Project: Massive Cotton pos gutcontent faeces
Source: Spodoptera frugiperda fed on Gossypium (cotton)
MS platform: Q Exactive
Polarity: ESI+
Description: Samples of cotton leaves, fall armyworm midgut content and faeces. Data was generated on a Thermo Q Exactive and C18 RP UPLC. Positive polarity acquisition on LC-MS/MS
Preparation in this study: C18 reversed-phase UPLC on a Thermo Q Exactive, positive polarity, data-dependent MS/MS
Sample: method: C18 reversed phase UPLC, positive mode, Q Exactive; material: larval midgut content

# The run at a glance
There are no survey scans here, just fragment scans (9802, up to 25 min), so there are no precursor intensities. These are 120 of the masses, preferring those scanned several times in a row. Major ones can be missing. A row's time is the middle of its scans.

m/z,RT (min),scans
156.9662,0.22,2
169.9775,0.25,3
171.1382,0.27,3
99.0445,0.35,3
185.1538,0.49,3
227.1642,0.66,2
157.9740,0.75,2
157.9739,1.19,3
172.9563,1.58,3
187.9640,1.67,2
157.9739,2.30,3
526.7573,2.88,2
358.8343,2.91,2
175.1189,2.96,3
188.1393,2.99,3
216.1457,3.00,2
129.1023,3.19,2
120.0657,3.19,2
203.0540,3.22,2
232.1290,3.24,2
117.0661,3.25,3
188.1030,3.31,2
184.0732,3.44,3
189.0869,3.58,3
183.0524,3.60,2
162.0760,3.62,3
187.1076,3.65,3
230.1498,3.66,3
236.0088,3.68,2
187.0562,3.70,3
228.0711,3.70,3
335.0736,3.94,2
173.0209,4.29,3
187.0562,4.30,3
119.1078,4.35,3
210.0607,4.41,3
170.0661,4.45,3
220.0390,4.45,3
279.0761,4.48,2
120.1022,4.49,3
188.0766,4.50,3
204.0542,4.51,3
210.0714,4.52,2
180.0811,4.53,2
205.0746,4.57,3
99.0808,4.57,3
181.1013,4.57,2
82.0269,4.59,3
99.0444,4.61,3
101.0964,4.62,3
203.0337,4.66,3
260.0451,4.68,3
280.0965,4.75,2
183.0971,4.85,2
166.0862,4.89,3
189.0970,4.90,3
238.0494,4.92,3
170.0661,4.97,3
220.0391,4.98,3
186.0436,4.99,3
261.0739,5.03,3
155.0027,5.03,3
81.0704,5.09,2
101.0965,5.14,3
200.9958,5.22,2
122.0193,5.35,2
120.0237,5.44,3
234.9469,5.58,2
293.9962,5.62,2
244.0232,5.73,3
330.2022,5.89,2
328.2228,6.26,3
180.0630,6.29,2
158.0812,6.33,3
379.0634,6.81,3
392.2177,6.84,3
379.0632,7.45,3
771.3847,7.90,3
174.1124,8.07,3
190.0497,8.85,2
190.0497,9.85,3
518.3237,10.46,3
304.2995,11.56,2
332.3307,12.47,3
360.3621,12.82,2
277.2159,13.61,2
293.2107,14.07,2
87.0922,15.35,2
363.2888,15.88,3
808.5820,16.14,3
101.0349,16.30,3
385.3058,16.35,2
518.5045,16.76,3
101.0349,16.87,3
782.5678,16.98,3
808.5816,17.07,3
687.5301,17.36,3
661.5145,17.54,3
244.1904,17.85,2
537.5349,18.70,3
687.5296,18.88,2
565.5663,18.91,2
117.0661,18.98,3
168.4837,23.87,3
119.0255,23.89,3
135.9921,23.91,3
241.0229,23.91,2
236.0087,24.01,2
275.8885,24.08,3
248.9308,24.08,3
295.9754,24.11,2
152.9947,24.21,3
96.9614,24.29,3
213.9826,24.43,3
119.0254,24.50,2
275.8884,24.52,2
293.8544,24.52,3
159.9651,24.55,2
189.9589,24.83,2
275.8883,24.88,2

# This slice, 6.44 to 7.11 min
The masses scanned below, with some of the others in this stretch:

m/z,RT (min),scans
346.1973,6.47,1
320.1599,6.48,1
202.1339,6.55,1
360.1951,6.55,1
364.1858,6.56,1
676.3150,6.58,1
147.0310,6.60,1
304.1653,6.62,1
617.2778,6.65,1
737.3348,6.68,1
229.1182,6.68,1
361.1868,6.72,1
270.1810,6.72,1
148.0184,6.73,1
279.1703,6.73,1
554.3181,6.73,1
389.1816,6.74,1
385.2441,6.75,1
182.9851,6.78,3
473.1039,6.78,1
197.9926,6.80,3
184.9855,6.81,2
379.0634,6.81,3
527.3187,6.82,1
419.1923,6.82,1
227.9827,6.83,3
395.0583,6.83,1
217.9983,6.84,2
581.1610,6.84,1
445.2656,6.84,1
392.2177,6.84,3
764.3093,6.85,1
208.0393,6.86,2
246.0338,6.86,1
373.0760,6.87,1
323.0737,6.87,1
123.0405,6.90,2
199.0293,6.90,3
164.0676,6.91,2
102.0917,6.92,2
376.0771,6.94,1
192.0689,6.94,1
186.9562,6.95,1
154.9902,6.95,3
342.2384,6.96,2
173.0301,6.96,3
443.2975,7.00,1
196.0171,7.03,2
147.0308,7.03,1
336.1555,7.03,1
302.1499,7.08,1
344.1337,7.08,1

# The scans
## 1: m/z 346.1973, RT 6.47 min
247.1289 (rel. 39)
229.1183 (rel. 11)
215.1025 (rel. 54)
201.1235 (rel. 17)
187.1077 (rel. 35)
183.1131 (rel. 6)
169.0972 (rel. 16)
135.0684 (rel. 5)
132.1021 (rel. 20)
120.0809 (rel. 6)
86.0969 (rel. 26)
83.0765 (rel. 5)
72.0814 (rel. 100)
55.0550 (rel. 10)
C15H28N3O6+; most likely C15H27N3O6 as [M+H]+. No structure assigned. Likely class: Polypeptides.
Peaks:
- 55.0550 = C4H7+
- 72.0814 = C4H10N+
- 86.0969 = C5H12N+
- 120.0809 = C8H10N+
- 132.1021 = C6H14NO2+
- 169.0972 = C8H13N2O2+
- 183.1131 = C9H15N2O2+
- 187.1077 = C8H15N2O3+
- 201.1235 = C9H17N2O3+
- 215.1025 = C9H15N2O4+
- 229.1183 = C10H17N2O4+
- 247.1289 = C10H19N2O5+ (C5H9NO lost)
Candidates for C15H27N3O6 [M+H]+, with the chance of each:
- 9% Val-Asp-Ile, CCC(C)C(NC(=O)C(CC(=O)O)NC(=O)C(N)C(C)C)C(=O)O
- 7% Val-Asp-Leu, CC(C)CC(NC(=O)C(CC(=O)O)NC(=O)C(N)C(C)C)C(=O)O
- 84% other

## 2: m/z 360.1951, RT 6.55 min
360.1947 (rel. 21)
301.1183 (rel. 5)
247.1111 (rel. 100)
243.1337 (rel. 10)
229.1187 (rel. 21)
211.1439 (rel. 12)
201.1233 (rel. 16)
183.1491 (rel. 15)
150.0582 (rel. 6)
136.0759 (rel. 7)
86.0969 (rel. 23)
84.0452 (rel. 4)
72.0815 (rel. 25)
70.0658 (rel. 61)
C16H30N3O4S+; most likely C16H29N3O4S as [M+H]+. No structure assigned.
Peaks:
- 70.0658 = C4H8N+
- 72.0815 = C4H10N+
- 84.0452 = C4H6NO+
- 86.0969 = C5H12N+
- 136.0759 = C8H10NO+
- 150.0582 = C5H12NO2S+
- 183.1491 = C10H19N2O+
- 201.1233 = C9H17N2O3+
- 211.1439 = C11H19N2O2+
- 229.1187 = C10H17N2O4+
- 243.1337 = C11H19N2O4+
- 247.1111 = C10H19N2O3S+
- 360.1947 = C16H30N3O4S+ precursor

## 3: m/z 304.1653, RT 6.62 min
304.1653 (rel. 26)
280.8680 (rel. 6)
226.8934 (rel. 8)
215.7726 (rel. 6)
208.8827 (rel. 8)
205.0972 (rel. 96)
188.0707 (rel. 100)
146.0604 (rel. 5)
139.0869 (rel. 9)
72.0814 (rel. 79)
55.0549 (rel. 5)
Formula C16H21N3O3, ion [M+H]+. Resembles Val-trp (CC(C)C(N)C(=O)NC(Cc1c[nH]c2ccccc12)C(=O)O) but not peak for peak; possibly an isomer. Compound class: Carboxylic acids and derivatives.
Peaks:
- 55.0549 = C4H7+
- 72.0814 = C4H10N+
- 146.0604 = C9H8NO+
- 188.0707 = C11H10NO2+
- 205.0972 = C11H13N2O2+ (C5H9NO lost)
- 304.1653 = C16H22N3O3+ precursor

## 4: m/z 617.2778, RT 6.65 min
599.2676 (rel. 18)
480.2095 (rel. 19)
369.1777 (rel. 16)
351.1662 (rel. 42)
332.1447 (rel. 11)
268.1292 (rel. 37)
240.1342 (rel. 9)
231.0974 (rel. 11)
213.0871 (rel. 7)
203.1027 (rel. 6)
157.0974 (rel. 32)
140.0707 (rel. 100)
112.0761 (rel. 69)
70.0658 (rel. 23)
C25H41N6O12+; most likely C25H40N6O12 as [M+H]+. No structure assigned. Likely class: Polypeptides.
Peaks:
- 70.0658 = C4H8N+
- 112.0761 = C6H10NO+
- 140.0707 = C7H10NO2+
- 157.0974 = C7H13N2O2+
- 203.1027 = C8H15N2O4+
- 213.0871 = C9H13N2O4+
- 231.0974 = C9H15N2O5+
- 240.1342 = C11H18N3O3+
- 268.1292 = C12H18N3O4+
- 599.2676 = C25H39N6O11+ (H2O lost)
Candidates for C25H40N6O12 [M+H]+, with the chance of each:
- 19% CC(=O)N1CCCC1C(=O)NC(CCC(N)=O)C(=O)NC(C(=O)NC(CCC(=O)O)C(=O)NC(C(=O)O)C(C)O)C(C)O (in silico)
- 81% other

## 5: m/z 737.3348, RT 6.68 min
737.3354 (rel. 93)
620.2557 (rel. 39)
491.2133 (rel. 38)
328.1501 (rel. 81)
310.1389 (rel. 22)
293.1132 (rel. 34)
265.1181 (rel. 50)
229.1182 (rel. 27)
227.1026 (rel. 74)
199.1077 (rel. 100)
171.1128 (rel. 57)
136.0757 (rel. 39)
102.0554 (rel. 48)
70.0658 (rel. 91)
Ion formula probably C33H49N6O13+.
Peaks:
- 70.0658 = C4H8N+
- 102.0554 = C4H8NO2+
- 136.0757 = C8H10NO+
- 171.1128 = C8H15N2O2+
- 199.1077 = C9H15N2O3+
- 227.1026 = C10H15N2O4+
- 229.1182 = C10H17N2O4+
- 293.1132 = C14H17N2O5+
- 328.1501 = C12H20N6O5+•
- 491.2133 = C22H35O12+
- 737.3354 = C33H49N6O13+ precursor

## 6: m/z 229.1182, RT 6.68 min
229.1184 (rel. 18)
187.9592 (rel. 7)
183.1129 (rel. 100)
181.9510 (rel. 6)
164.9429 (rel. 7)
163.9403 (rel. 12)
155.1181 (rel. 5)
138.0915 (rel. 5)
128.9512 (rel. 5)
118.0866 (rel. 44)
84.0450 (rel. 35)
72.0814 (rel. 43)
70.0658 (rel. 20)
The ion is C10H17N2O4+. Likely class: Carboxylic acids and derivatives.
Peaks:
- 70.0658 = C4H8N+
- 72.0814 = C4H10N+
- 84.0450 = C4H6NO+
- 118.0866 = C5H12NO2+
- 138.0915 = C8H12NO+ (C2H5NO3 lost)
- 155.1181 = C8H15N2O+ (C2H2O3 lost)
- 183.1129 = C9H15N2O2+ (CH2O2 lost)
- 229.1184 = C10H17N2O4+ precursor

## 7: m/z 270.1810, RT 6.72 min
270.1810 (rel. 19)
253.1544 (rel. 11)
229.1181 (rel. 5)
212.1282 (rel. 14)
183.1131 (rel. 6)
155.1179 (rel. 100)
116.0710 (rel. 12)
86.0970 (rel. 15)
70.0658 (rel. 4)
C13H24N3O3+; most likely C13H23N3O3 as [M+H]+. No structure assigned. Likely class: Carboxylic acids and derivatives.
Peaks:
- 70.0658 = C4H8N+
- 86.0970 = C5H12N+
- 116.0710 = C5H10NO2+
- 155.1179 = C8H15N2O+
- 183.1131 = C9H15N2O2+ (C4H9NO lost)
- 212.1282 = C11H18NO3+ (C2H6N2 lost)
- 253.1544 = C13H21N2O3+ (NH3 lost)
- 270.1810 = C13H24N3O3+ precursor

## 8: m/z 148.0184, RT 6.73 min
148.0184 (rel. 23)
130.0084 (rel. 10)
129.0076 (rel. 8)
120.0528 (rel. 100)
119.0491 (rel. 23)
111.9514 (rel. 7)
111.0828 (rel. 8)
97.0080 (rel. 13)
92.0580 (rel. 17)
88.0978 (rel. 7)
Neutral losses: H2O to 130.0084.

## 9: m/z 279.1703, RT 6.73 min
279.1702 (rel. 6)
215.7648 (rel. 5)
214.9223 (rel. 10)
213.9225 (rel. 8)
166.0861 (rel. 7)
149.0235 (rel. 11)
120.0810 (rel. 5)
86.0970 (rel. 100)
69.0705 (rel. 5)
C15H23N2O3+; most likely C15H22N2O3 as [M+H]+. No structure assigned. Likely class: Carboxylic acids and derivatives.
Peaks:
- 69.0705 = C5H9+
- 86.0970 = C5H12N+
- 120.0810 = C8H10N+
- 149.0235 = C8H5O3+
- 166.0861 = C9H12NO2+
- 279.1702 = C15H23N2O3+ precursor
Candidates for C15H22N2O3 [M+H]+, with the chance of each:
- 17% H-Ile-Phe, CCC(C)C(N)C(=O)NC(Cc1ccccc1)C(=O)O
- 6% H-Leu-Phe-OH, CC(C)CC(N)C(=O)NC(Cc1ccccc1)C(=O)O
- 77% other

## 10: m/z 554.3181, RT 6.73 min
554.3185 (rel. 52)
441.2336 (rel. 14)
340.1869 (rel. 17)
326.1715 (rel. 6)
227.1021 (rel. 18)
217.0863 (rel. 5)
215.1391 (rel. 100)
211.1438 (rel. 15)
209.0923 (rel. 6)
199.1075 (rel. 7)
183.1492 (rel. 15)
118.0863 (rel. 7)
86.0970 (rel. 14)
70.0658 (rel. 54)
Ion formula probably C26H44N5O8+.
Peaks:
- 70.0658 = C4H8N+
- 86.0970 = C5H12N+
- 118.0863 = C5H12NO2+
- 183.1492 = C10H19N2O+
- 199.1075 = C9H15N2O3+
- 209.0923 = C10H13N2O3+
- 215.1391 = C10H19N2O3+
- 217.0863 = C13H13O3+
- 227.1021 = C8H13N5O3+•
- 326.1715 = C15H24N3O5+
- 340.1869 = C16H26N3O5+
- 554.3185 = C26H44N5O8+ precursor
Candidates for C26H43N5O8 [M+H]+, with the chance of each:
- 11% CCC(C)C(NC(=O)C1CCCN1C(=O)CCC(N)C(=O)O)C(=O)N1CCCC1C(=O)NC(C(=O)O)C(C)C (in silico)
- 89% other

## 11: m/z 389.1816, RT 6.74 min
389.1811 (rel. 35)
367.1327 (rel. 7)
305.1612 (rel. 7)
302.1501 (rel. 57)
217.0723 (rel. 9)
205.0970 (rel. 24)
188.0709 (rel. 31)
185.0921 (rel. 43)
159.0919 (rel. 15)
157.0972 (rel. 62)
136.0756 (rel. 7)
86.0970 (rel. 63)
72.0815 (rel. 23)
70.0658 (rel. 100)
[M+H]+ of C19H24N4O5; a weak lead is NC(CO)C(=O)N1CCCC1C(=O)NC(Cc1c[nH]c2ccccc12)C(=O)O or something close to it. Likely class: Carboxylic acids and derivatives.
Peaks:
- 70.0658 = C4H8N+
- 72.0815 = C4H10N+
- 86.0970 = C5H12N+
- 136.0756 = C8H10NO+
- 157.0972 = C7H13N2O2+
- 159.0919 = C10H11N2+
- 185.0921 = C8H13N2O3+
- 188.0709 = C11H10NO2+
- 205.0970 = C11H13N2O2+
- 217.0723 = C10H9N4O2+
- 302.1501 = C16H20N3O3+ (C3H5NO2 lost)
- 305.1612 = C15H21N4O3+ (C4H4O2 lost)
- 389.1811 = C19H25N4O5+ precursor

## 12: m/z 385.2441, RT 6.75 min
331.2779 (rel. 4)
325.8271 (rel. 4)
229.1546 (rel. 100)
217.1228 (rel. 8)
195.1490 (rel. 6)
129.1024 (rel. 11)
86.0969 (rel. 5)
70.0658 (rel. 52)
C18H33N4O5+; most likely C18H32N4O5 as [M+H]+. No structure assigned. Likely class: Polypeptides.
Peaks:
- 70.0658 = C4H8N+
- 86.0969 = C5H12N+
- 129.1024 = C6H13N2O+
- 195.1490 = C11H19N2O+
- 229.1546 = C11H21N2O3+
Candidates for C18H32N4O5 [M+H]+, with the chance of each:
- 4% CC(C)CC(NC(=O)C1CCCN1C(=O)CNC(=O)C(N)C(C)C)C(=O)O (in silico)
- 4% CCC(C)C(NC(=O)C1CCCN1C(=O)CNC(=O)C(N)C(C)C)C(=O)O (in silico)
- 3% CCC(C)C(NC(=O)C1CCCN1C(=O)C(NC(=O)CN)C(C)C)C(=O)O (in silico)
- 89% other

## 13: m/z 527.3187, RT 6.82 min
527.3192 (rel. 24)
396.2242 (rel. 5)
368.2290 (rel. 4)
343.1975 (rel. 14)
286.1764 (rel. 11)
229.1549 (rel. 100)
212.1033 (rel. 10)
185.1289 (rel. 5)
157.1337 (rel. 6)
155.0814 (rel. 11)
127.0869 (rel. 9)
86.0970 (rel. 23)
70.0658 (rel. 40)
C24H43N6O7+; most likely C24H42N6O7 as [M+H]+. No structure assigned. Likely class: Polypeptides.
Peaks:
- 70.0658 = C4H8N+
- 86.0970 = C5H12N+
- 127.0869 = C6H11N2O+
- 155.0814 = C7H11N2O2+
- 157.1337 = C8H17N2O+
- 185.1289 = C9H17N2O2+
- 212.1033 = C9H14N3O3+
- 229.1549 = C11H21N2O3+
- 286.1764 = C13H24N3O4+
- 343.1975 = C15H27N4O5+
- 396.2242 = C18H30N5O5+
- 527.3192 = C24H43N6O7+ precursor

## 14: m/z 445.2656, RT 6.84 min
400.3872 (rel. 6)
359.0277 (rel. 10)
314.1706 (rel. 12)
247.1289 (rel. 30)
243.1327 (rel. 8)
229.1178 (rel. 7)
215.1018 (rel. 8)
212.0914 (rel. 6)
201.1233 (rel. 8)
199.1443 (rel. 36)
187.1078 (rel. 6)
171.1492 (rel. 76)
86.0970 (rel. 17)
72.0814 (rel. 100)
C20H37N4O7+; most likely C20H36N4O7 as [M+H]+. No structure assigned.
Peaks:
- 72.0814 = C4H10N+
- 86.0970 = C5H12N+
- 171.1492 = C9H19N2O+
- 187.1078 = C8H15N2O3+
- 199.1443 = C10H19N2O2+
- 201.1233 = C9H17N2O3+
- 247.1289 = C10H19N2O5+
Candidates for C20H36N4O7 [M+H]+, with the chance of each:
- 16% CC(C)CC(NC(=O)C(CC(=O)O)NC(=O)C(NC(=O)C(N)C(C)C)C(C)C)C(=O)O (in silico)
- 5% CCC(C)C(NC(=O)C(CC(=O)O)NC(=O)C(NC(=O)C(N)C(C)C)C(C)C)C(=O)O (in silico)
- 79% other

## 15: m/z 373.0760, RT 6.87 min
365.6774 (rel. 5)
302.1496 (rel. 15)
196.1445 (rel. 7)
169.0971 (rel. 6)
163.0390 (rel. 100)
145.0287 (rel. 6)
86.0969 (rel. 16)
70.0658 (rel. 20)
Fragments with one fitting formula: 86.0969 C5H12N+, 70.0658 C4H8N+. Often a marker: 86.0969 (leucine or isoleucine immonium), 70.0658 (proline immonium); isomers are possible. Candidate ion formulas, none certain: C12H19N2NaO8P+, score 0.12; C17H14FN4O3S+, score 0.09.

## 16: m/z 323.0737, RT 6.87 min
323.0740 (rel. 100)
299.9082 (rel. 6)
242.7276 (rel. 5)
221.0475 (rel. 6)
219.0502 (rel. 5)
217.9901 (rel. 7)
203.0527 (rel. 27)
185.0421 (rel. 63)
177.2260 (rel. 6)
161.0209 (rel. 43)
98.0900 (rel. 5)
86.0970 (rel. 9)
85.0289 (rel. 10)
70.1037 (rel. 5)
Neutral losses: C6H10O5 to 161.0209. Fragments with one fitting formula: 86.0970 C5H12N+, 85.0289 C4H5O2+.

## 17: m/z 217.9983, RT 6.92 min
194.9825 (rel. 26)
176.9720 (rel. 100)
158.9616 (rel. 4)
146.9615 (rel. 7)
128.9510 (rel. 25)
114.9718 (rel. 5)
Likely inorganic or metal-containing ion.

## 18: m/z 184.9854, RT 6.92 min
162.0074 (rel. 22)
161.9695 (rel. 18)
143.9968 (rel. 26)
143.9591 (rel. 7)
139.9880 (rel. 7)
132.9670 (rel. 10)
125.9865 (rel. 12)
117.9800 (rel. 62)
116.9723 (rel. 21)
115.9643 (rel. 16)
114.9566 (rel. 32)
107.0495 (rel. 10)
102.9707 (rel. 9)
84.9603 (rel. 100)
Likely inorganic or metal-containing ion.

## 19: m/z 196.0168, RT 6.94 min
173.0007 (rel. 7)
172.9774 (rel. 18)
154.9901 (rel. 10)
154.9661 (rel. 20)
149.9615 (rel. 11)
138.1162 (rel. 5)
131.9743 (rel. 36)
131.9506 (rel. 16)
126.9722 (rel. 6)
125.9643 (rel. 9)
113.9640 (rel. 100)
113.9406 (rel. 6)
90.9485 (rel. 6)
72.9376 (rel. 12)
Likely inorganic or metal-containing ion.

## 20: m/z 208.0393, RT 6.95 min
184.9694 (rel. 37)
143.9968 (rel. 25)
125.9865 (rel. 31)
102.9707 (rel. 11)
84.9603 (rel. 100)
Likely calcium adduct ion: CaC7H10N3O2+.

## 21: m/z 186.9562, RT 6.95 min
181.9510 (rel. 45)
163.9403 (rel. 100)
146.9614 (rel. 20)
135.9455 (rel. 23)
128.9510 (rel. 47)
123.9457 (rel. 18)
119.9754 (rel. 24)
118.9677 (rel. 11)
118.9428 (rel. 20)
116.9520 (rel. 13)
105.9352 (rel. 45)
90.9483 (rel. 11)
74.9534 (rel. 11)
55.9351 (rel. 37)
Likely inorganic or metal-containing ion.

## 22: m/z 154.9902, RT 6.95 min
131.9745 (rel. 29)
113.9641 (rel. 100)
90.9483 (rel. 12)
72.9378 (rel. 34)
Likely inorganic or metal-containing ion.

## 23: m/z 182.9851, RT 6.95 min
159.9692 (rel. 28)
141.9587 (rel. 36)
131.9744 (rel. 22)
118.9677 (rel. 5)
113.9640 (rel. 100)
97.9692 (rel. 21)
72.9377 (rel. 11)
Likely inorganic or metal-containing ion.

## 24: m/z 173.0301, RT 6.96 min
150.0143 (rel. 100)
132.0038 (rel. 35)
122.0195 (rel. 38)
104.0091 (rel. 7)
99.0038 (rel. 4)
Likely inorganic or metal-containing ion. This scan alone may not settle the call.

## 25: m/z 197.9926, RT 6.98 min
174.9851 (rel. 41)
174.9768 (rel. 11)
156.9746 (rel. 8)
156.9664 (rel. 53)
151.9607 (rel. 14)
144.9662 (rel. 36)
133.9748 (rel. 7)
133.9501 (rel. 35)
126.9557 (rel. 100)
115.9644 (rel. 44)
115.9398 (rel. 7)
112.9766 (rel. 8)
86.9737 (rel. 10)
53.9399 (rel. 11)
Likely inorganic or metal-containing ion.

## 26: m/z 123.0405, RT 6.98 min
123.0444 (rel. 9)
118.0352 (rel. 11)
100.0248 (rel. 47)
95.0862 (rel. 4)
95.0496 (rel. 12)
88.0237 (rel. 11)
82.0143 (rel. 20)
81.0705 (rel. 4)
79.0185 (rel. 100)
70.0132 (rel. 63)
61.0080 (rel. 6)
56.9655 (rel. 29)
Likely magnesium adduct ion: MgC4H7N2O+.

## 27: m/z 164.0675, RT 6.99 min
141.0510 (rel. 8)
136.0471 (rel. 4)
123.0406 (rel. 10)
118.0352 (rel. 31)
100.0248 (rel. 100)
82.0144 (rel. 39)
Likely magnesium adduct ion: MgC6H10N3O+.

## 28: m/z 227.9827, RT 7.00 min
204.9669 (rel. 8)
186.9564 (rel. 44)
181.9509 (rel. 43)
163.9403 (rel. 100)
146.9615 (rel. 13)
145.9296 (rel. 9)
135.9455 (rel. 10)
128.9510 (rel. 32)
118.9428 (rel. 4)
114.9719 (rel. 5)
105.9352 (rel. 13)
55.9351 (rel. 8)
Likely inorganic or metal-containing ion.

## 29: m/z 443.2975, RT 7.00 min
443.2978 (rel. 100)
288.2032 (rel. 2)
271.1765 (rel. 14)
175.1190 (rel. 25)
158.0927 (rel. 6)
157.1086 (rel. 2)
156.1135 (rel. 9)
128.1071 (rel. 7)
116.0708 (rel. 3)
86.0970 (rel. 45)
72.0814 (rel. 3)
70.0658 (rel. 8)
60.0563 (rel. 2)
C20H39N6O5+; most likely C20H38N6O5 as [M+H]+. No structure assigned.
Peaks:
- 70.0658 = C4H8N+
- 72.0814 = C4H10N+
- 86.0970 = C5H12N+
- 116.0708 = C5H10NO2+
- 128.1071 = C7H14NO+
- 156.1135 = C7H14N3O+
- 157.1086 = C6H13N4O+
- 158.0927 = C6H12N3O2+
- 175.1190 = C6H15N4O2+
- 271.1765 = C12H23N4O3+
- 288.2032 = C12H26N5O3+
- 443.2978 = C20H39N6O5+ precursor

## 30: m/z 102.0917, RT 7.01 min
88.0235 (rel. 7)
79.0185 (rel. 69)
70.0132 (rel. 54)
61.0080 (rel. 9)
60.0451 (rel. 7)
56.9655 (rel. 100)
Ion formula probably C5H12NO+. This ion alone may not settle the call. Much of the strong signal is not assigned to this ion.

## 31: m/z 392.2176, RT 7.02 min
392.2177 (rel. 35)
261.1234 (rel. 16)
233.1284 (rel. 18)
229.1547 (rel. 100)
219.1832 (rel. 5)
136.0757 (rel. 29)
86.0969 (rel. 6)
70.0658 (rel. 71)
[M+H]+ of C20H29N3O5; a weak lead is Tyr-Pro-Ile, CCC(C)C(NC(=O)C1CCCN1C(=O)C(N)Cc1ccc(O)cc1)C(=O)O or something close to it.
Peaks:
- 70.0658 = C4H8N+
- 86.0969 = C5H12N+
- 136.0757 = C8H10NO+
- 229.1547 = C11H21N2O3+
- 233.1284 = C13H17N2O2+
- 261.1234 = C14H17N2O3+
- 392.2177 = C20H30N3O5+ precursor
Candidates for C20H29N3O5 [M+H]+, with the chance of each:
- 19% Tyr-Pro-Ile, CCC(C)C(NC(=O)C1CCCN1C(=O)C(N)Cc1ccc(O)cc1)C(=O)O
- 18% Tyr-Pro-Leu, CC(C)CC(NC(=O)C1CCCN1C(=O)C(N)Cc1ccc(O)cc1)C(=O)O
- 63% other

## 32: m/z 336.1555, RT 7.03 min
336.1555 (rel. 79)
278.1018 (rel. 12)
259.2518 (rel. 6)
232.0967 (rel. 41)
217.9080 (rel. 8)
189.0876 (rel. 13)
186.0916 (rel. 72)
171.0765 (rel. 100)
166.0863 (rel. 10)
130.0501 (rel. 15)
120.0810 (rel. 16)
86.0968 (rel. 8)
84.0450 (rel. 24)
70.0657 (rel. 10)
Ion formula probably C16H22N3O5+. This spectrum alone may not be enough to confirm it.
Peaks:
- 70.0657 = C4H8N+
- 84.0450 = C4H6NO+
- 86.0968 = C5H12N+
- 120.0810 = C8H10N+
- 130.0501 = C5H8NO3+
- 166.0863 = C9H12NO2+
- 171.0765 = C7H11N2O3+
- 186.0916 = C12H12NO+
- 189.0876 = C7H13N2O4+
- 232.0967 = C13H14NO3+
- 336.1555 = C16H22N3O5+ precursor

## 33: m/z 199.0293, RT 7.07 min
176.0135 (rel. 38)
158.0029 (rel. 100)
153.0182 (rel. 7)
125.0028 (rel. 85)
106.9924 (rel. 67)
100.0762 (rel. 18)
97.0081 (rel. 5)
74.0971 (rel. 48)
No annotation.

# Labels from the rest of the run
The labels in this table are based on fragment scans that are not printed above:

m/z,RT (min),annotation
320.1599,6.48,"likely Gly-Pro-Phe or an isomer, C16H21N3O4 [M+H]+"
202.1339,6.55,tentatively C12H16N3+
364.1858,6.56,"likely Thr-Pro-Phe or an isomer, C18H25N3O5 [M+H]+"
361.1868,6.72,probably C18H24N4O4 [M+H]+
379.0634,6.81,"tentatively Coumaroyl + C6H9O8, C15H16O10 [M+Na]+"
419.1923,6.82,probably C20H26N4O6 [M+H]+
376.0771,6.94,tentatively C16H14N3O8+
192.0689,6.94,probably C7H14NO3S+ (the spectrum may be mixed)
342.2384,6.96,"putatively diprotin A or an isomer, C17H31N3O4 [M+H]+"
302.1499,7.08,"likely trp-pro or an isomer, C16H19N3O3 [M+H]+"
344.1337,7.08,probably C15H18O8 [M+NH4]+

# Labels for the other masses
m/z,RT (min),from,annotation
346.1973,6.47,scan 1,probably C15H27N3O6 [M+H]+
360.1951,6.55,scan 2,probably C16H29N3O4S [M+H]+
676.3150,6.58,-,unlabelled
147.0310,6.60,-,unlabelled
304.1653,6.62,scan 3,"tentatively Val-trp or an isomer, C16H21N3O3 [M+H]+"
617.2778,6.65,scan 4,probably C25H40N6O12 [M+H]+
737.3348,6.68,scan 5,tentatively C33H49N6O13+
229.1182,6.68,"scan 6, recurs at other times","C10H17N2O4+ (perhaps background, or a peak's tail)"
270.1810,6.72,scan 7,probably C13H23N3O3 [M+H]+
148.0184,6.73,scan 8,unlabelled
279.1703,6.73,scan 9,probably C15H22N2O3 [M+H]+
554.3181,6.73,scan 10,tentatively C26H44N5O8+
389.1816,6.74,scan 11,"tentatively NC(CO)C(=O)N1CCCC1C(=O)NC(Cc1c[nH]c2ccccc12)C(=O)O or an isomer, C19H24N4O5 [M+H]+"
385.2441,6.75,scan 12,probably C18H32N4O5 [M+H]+
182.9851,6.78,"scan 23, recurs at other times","probably an inorganic or metal-containing ion (perhaps background, or a peak's tail)"
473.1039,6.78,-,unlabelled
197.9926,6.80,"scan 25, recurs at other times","probably an inorganic or metal-containing ion (perhaps background, or a peak's tail)"
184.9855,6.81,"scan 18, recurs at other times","probably an inorganic or metal-containing ion (perhaps background, or a peak's tail)"
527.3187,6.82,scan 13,probably C24H42N6O7 [M+H]+
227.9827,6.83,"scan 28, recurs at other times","probably an inorganic or metal-containing ion (perhaps background, or a peak's tail)"
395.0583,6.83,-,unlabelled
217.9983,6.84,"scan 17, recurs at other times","probably an inorganic or metal-containing ion (perhaps background, or a peak's tail)"
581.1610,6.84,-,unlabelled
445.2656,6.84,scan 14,probably C20H36N4O7 [M+H]+
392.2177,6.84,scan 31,"tentatively Tyr-Pro-Ile or an isomer, C20H29N3O5 [M+H]+"
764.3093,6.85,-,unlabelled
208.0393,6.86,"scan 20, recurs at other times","probably a calcium adduct ion (perhaps background, or a peak's tail)"
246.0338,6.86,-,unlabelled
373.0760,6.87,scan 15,unlabelled
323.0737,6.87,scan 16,unlabelled
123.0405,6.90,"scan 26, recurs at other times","probably a magnesium adduct ion (perhaps background, or a peak's tail)"
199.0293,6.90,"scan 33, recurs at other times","unlabelled (perhaps background, or a peak's tail)"
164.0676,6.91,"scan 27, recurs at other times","probably a magnesium adduct ion (perhaps background, or a peak's tail)"
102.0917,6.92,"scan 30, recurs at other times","tentatively C5H12NO+ (the spectrum may be mixed) (perhaps background, or a peak's tail)"
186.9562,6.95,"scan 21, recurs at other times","probably an inorganic or metal-containing ion (perhaps background, or a peak's tail)"
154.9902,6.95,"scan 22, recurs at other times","probably an inorganic or metal-containing ion (perhaps background, or a peak's tail)"
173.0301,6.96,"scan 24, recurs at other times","probably an inorganic or metal-containing ion (perhaps background, or a peak's tail)"
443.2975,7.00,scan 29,probably C20H38N6O5 [M+H]+
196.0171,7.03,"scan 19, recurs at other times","probably an inorganic or metal-containing ion (perhaps background, or a peak's tail)"
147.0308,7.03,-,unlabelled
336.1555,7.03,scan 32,tentatively C16H22N3O5+